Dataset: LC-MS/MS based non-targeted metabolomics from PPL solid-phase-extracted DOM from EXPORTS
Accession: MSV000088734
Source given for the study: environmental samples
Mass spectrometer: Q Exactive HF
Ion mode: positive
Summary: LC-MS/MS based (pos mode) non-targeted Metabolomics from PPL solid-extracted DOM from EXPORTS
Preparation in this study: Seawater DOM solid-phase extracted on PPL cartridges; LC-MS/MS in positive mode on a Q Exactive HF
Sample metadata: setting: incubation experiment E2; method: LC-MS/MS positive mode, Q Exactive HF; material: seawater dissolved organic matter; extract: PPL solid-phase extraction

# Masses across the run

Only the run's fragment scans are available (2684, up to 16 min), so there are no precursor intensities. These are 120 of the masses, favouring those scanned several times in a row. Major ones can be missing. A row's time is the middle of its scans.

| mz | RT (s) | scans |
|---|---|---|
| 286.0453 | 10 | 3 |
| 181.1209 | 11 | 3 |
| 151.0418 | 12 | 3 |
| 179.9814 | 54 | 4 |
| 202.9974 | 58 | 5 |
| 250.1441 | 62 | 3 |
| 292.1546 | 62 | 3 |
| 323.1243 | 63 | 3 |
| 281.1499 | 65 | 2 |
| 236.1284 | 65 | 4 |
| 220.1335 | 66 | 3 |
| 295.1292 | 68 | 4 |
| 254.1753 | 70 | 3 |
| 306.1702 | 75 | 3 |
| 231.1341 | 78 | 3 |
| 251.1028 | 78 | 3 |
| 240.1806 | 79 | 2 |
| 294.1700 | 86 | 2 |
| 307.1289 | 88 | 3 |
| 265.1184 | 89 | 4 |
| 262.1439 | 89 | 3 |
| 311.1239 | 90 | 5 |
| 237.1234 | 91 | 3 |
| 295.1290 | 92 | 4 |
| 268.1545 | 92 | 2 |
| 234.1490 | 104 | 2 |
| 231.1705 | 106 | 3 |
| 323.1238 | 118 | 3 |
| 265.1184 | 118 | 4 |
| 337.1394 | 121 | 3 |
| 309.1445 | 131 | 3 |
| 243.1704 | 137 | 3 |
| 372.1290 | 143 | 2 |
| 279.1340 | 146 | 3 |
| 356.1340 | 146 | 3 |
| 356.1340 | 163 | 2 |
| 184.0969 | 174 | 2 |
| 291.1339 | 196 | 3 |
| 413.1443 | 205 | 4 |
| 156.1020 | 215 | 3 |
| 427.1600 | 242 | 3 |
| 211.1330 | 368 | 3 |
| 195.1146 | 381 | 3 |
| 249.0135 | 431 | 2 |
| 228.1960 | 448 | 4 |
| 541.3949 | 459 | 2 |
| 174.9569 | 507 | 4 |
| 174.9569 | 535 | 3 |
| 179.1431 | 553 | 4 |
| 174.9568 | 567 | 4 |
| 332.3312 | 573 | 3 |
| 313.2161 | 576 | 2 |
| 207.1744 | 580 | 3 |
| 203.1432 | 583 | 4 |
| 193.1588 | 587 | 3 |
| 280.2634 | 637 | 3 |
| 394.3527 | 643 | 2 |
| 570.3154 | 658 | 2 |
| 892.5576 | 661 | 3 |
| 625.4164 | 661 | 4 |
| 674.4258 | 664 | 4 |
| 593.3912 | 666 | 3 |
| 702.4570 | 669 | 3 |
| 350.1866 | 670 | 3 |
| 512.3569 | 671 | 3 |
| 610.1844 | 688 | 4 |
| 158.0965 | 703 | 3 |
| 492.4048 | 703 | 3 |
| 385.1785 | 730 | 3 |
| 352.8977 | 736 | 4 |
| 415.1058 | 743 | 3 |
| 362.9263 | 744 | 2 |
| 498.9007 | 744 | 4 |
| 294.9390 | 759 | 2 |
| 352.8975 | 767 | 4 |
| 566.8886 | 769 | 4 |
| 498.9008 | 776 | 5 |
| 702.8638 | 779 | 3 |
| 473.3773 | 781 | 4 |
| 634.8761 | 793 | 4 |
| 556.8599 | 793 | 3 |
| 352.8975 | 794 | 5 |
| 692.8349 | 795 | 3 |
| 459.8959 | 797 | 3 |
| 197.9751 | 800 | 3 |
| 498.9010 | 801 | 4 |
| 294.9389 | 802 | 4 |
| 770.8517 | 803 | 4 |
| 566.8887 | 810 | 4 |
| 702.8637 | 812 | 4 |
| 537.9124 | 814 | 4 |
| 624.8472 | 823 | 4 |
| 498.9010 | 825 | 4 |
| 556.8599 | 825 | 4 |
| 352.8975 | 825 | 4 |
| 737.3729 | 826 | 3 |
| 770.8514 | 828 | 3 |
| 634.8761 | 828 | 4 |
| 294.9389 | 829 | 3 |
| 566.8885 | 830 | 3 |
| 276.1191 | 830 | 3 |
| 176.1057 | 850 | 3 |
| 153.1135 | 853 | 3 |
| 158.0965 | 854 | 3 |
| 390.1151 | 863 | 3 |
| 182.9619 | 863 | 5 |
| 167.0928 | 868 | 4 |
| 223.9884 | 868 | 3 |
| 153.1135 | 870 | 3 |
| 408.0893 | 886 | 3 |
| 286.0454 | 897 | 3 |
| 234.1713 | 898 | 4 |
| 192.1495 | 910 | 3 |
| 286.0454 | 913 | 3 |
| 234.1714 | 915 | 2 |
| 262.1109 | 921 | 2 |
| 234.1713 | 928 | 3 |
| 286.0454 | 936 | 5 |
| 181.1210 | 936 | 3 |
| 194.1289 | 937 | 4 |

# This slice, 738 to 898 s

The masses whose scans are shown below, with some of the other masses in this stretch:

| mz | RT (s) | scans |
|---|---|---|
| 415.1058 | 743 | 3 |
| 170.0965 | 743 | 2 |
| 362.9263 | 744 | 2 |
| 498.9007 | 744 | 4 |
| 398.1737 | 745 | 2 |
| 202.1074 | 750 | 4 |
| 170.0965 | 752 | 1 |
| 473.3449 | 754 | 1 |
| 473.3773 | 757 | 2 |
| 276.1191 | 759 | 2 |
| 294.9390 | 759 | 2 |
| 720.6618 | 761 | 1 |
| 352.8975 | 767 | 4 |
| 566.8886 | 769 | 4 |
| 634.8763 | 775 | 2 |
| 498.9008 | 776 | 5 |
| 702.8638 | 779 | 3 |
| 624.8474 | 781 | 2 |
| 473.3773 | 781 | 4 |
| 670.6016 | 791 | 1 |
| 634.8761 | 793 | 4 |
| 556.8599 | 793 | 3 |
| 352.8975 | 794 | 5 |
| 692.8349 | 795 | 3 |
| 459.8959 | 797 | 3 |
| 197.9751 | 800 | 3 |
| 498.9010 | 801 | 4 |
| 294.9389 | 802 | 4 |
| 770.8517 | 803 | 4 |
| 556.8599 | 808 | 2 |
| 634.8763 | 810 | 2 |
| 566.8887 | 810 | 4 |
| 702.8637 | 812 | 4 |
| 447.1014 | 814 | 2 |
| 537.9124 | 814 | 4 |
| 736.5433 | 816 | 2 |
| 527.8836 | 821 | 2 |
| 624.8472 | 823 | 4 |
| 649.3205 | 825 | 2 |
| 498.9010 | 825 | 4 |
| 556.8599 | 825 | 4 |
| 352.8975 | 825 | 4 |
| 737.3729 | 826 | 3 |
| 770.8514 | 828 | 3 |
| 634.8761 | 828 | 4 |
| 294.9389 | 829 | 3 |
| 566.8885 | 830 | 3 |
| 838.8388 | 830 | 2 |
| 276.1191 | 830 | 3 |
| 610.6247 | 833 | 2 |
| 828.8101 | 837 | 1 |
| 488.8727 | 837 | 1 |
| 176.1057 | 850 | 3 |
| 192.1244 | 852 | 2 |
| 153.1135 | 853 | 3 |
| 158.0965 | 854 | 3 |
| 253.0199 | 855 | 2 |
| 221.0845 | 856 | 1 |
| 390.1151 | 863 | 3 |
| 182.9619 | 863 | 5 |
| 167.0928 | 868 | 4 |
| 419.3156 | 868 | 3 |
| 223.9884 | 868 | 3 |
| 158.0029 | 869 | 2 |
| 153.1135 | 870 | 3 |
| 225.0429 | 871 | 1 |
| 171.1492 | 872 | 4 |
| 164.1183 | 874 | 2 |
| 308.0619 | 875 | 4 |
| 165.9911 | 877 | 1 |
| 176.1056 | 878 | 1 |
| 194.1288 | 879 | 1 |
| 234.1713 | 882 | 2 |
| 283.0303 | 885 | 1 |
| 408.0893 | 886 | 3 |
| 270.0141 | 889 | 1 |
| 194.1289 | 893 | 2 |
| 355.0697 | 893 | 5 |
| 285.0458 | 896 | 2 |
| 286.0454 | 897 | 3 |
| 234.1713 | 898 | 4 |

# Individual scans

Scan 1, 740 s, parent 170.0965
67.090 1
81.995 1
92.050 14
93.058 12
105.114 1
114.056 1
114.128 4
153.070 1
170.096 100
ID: Composition C12H12N+; not identified further. Likely class: Benzene and substituted derivatives.
Assigned peaks:
- 170.096: C12H12N+ precursor
- 153.070: C12H9+
- 93.058: C6H7N+•
- 92.050: C6H6N+

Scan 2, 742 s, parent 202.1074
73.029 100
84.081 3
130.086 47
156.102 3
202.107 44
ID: Composition C9H16NO4+; not identified further. Likely class: Carboxylic acids and derivatives.
Assigned peaks:
- 202.107: C9H16NO4+ precursor
- 130.086: C6H12NO2+
- 73.029: C3H5O2+

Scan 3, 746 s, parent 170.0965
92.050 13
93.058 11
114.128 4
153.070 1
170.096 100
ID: Composition C12H12N+; not identified further. Likely class: Benzene and substituted derivatives.
Assigned peaks:
- 170.096: C12H12N+ precursor
- 153.070: C12H9+
- 93.058: C6H7N+•
- 92.050: C6H6N+

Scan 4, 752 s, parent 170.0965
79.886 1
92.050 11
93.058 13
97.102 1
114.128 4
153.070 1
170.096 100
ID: Composition C12H12N+; not identified further. Likely class: Benzene and substituted derivatives.
Assigned peaks:
- 170.096: C12H12N+ precursor
- 153.070: C12H9+
- 93.058: C6H7N+•
- 92.050: C6H6N+

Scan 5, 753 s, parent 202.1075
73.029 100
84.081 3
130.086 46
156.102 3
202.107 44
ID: Composition C9H16NO4+; not identified further. Likely class: Carboxylic acids and derivatives.
Assigned peaks:
- 202.107: C9H16NO4+ precursor
- 130.086: C6H12NO2+
- 73.029: C3H5O2+

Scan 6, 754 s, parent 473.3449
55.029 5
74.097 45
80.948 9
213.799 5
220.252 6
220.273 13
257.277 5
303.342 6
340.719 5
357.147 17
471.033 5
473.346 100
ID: Low-mass fragments fit 74.097 C4H12N+, 55.029 C2H3N2+.

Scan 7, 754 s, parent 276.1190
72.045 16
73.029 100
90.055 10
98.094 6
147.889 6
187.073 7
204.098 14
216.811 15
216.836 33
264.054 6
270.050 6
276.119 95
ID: C10H18N3O6+; most likely C10H17N3O6 as [M+H]+. No structure assigned. This scan alone may not settle the call.
Assigned peaks:
- 276.119: C10H18N3O6+ precursor
- 204.098: C7H14N3O4+
- 90.055: C3H8NO2+
- 73.029: C3H5O2+
- 72.045: C3H6NO+

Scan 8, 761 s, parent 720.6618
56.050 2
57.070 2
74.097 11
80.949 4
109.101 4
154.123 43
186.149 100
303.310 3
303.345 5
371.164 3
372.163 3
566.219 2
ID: Low-mass fragments fit 154.123 C9H16NO+, 74.097 C4H12N+. Ranked ion formulas (unconfirmed): C44H86N3O4+, score 0.19.

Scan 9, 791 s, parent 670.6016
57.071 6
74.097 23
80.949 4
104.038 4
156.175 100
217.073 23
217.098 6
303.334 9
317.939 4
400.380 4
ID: Low-mass fragments fit 156.175 C10H22N+, 74.097 C4H12N+.

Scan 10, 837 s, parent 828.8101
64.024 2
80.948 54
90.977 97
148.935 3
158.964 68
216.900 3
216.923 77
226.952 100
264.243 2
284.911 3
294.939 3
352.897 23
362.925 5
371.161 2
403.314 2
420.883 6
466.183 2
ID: Likely salt cluster ion: C11H11O22ClNa13+.

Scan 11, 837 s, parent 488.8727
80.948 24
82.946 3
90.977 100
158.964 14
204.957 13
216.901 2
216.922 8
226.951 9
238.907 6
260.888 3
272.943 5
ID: Likely inorganic or metal-containing ion.

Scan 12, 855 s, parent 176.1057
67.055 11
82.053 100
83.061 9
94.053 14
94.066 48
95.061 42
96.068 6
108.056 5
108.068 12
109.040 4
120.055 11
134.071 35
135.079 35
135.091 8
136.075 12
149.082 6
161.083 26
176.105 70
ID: Low-mass fragments fit 161.083 C8H9N4+, 134.071 C7H8N3+, 94.066 C6H8N+, 67.055 C5H7+.

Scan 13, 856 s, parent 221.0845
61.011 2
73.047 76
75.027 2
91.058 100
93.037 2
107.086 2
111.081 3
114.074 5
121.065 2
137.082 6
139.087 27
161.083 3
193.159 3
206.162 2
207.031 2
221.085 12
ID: Likely metal adduct ion.

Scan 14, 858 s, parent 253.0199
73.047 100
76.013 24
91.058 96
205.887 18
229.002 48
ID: Likely iron adduct ion: FeC7H17O4S+. This scan alone may not settle the call.

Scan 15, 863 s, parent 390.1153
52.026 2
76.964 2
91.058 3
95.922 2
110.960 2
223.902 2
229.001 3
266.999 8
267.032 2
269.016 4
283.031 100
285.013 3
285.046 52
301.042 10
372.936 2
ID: Ranked ion formulas (unconfirmed): C15H24N3O5S2+, score 0.22.

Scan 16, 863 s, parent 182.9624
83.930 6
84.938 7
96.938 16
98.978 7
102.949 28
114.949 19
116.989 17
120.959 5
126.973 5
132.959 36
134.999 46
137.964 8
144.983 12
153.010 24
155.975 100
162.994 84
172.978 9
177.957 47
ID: Likely inorganic or metal-containing ion.

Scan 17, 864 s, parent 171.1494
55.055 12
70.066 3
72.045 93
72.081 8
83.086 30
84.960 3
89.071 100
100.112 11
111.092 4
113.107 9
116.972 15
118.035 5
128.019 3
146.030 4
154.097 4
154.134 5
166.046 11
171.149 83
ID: C9H19N2O+; most likely C9H18N2O as [M+H]+. No structure assigned.
Possible structures for C9H18N2O [M+H]+ (probability):
- 3-Cyclohexyl-1,1-dimethylurea, CN(C)C(=O)NC1CCCCC1 14%
- something else 86%
Assigned peaks:
- 171.149: C9H19N2O+ precursor
- 113.107: C6H13N2+
- 111.092: C6H11N2+
- 100.112: C6H14N+
- 89.071: C3H9N2O+
- 83.086: C6H11+
- 72.081: C4H10N+
- 72.045: C3H6NO+
- 55.055: C4H7+

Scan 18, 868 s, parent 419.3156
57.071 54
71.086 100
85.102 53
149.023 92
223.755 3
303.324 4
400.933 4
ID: C26H43O4+; most likely C26H42O4 as [M+H]+. No structure assigned. Likely class: Benzene and substituted derivatives.
Assigned peaks:
- 149.023: C8H5O3+
- 85.102: C6H13+
- 71.086: C5H11+
- 57.071: C4H9+

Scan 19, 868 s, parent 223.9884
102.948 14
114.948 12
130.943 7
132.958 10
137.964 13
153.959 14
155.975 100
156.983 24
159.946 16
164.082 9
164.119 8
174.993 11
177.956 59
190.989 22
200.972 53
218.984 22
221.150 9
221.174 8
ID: Likely inorganic or metal-containing ion.

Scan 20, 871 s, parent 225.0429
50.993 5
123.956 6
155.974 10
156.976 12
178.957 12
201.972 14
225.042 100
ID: Likely inorganic or metal-containing ion.

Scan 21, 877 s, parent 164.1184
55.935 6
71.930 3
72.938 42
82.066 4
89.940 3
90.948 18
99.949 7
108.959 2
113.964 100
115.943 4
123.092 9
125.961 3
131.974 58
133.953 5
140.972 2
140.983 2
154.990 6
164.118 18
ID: Composition C9H14N3+; not identified further. This scan alone may not settle the call. Much of the strong signal is not assigned to this ion.

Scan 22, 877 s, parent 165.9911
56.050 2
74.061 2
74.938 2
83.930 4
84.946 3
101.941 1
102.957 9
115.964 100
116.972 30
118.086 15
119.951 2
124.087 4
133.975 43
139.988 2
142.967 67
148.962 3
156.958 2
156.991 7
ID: Likely inorganic or metal-containing ion.

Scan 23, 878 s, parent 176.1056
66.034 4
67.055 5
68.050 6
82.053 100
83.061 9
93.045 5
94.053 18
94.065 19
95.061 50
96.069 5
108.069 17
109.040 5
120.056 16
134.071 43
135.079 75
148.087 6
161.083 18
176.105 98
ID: Low-mass fragments fit 161.083 C8H9N4+, 148.087 C8H10N3+, 134.071 C7H8N3+, 94.065 C6H8N+, 68.050 C4H6N+.

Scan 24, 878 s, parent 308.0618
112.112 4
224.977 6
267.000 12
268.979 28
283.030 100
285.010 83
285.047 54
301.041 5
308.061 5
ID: Likely metal adduct ion.

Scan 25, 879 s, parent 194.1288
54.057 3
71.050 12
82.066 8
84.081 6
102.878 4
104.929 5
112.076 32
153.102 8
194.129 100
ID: C10H16N3O+; most likely C10H15N3O as [M+H]+. No structure assigned.
Assigned peaks:
- 194.129: C10H16N3O+ precursor
- 112.076: C6H10NO+
- 84.081: C5H10N+
- 82.066: C5H8N+
- 71.050: C4H7O+

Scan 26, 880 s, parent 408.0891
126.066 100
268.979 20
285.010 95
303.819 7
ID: Likely siloxane background ion.

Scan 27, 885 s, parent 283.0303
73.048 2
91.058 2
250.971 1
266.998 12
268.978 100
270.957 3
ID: Likely inorganic or metal-containing ion.

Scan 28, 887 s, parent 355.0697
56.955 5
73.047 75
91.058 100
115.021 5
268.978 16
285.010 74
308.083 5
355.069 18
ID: Likely siloxane background ion.

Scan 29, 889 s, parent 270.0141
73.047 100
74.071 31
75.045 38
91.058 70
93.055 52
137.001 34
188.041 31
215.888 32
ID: Likely siloxane background ion. This scan alone may not settle the call.

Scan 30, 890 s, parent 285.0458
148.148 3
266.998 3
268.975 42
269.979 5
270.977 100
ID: Likely inorganic or metal-containing ion.

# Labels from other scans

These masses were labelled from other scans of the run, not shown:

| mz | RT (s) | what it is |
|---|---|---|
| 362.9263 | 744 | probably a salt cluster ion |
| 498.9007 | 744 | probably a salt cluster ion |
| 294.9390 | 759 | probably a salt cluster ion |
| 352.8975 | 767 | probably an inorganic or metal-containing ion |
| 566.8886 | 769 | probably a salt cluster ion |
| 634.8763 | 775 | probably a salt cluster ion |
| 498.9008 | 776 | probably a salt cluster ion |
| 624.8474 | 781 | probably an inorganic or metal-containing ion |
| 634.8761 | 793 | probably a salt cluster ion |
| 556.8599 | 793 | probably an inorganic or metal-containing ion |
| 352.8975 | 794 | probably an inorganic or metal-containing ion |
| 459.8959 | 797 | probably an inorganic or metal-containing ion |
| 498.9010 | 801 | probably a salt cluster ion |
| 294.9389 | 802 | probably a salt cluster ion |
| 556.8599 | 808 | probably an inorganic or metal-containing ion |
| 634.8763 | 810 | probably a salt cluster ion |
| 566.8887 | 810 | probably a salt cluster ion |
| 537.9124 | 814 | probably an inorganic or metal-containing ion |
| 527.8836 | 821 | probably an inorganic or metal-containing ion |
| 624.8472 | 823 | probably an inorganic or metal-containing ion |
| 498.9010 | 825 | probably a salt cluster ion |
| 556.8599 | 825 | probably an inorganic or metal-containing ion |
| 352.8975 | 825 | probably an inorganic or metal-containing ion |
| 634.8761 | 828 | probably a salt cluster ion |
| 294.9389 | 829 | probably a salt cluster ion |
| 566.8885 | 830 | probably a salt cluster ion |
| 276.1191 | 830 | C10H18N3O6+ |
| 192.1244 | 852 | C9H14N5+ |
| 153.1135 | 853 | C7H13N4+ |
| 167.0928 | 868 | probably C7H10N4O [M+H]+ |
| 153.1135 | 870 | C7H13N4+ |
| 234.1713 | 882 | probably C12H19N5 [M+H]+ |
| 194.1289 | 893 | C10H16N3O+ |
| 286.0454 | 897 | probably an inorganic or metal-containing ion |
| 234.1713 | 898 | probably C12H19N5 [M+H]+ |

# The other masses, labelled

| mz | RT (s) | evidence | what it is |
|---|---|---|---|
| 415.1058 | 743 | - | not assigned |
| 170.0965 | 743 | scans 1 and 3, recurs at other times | C12H12N+ (perhaps background, or a peak's tail) |
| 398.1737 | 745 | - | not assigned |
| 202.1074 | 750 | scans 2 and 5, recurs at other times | C9H16NO4+ (perhaps background, or a peak's tail) |
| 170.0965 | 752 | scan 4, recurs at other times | C12H12N+ (perhaps background, or a peak's tail) |
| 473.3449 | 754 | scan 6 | not assigned |
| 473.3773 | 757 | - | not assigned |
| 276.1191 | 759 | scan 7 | probably C10H17N3O6 [M+H]+ |
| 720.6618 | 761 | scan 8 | not assigned |
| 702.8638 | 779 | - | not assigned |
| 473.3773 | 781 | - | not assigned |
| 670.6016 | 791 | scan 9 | not assigned |
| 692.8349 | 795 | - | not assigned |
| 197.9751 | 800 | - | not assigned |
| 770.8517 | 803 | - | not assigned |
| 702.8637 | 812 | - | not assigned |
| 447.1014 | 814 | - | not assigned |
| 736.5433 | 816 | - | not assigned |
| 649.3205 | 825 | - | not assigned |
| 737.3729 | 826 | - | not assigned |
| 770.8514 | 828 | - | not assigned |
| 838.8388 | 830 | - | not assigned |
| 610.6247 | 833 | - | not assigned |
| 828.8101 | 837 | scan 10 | probably a salt cluster ion |
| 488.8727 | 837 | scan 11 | probably an inorganic or metal-containing ion |
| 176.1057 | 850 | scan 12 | not assigned |
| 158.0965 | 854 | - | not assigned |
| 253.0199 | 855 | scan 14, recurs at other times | probably an iron adduct ion (perhaps background, or a peak's tail) |
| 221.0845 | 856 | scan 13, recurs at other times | probably a metal adduct ion (perhaps background, or a peak's tail) |
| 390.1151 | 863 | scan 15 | not assigned |
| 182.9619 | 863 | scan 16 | probably an inorganic or metal-containing ion |
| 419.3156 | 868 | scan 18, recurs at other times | probably C26H42O4 [M+H]+ (perhaps background, or a peak's tail) |
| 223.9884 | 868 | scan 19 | probably an inorganic or metal-containing ion |
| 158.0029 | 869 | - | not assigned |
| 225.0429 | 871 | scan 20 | probably an inorganic or metal-containing ion |
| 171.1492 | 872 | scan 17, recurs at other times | probably C9H18N2O [M+H]+ (perhaps background, or a peak's tail) |
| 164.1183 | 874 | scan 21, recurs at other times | probably C9H14N3+ (the spectrum may be mixed) (perhaps background, or a peak's tail) |
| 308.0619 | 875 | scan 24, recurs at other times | probably a metal adduct ion (perhaps background, or a peak's tail) |
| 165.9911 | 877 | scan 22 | probably an inorganic or metal-containing ion |
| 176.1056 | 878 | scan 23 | not assigned |
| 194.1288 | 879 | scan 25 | probably C10H15N3O [M+H]+ |
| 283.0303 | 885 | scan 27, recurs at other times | probably an inorganic or metal-containing ion (perhaps background, or a peak's tail) |
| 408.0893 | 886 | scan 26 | probably a siloxane background ion |
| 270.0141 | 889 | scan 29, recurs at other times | probably a siloxane background ion (perhaps background, or a peak's tail) |
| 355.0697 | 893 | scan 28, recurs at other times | probably a siloxane background ion (perhaps background, or a peak's tail) |
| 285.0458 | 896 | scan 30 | probably an inorganic or metal-containing ion |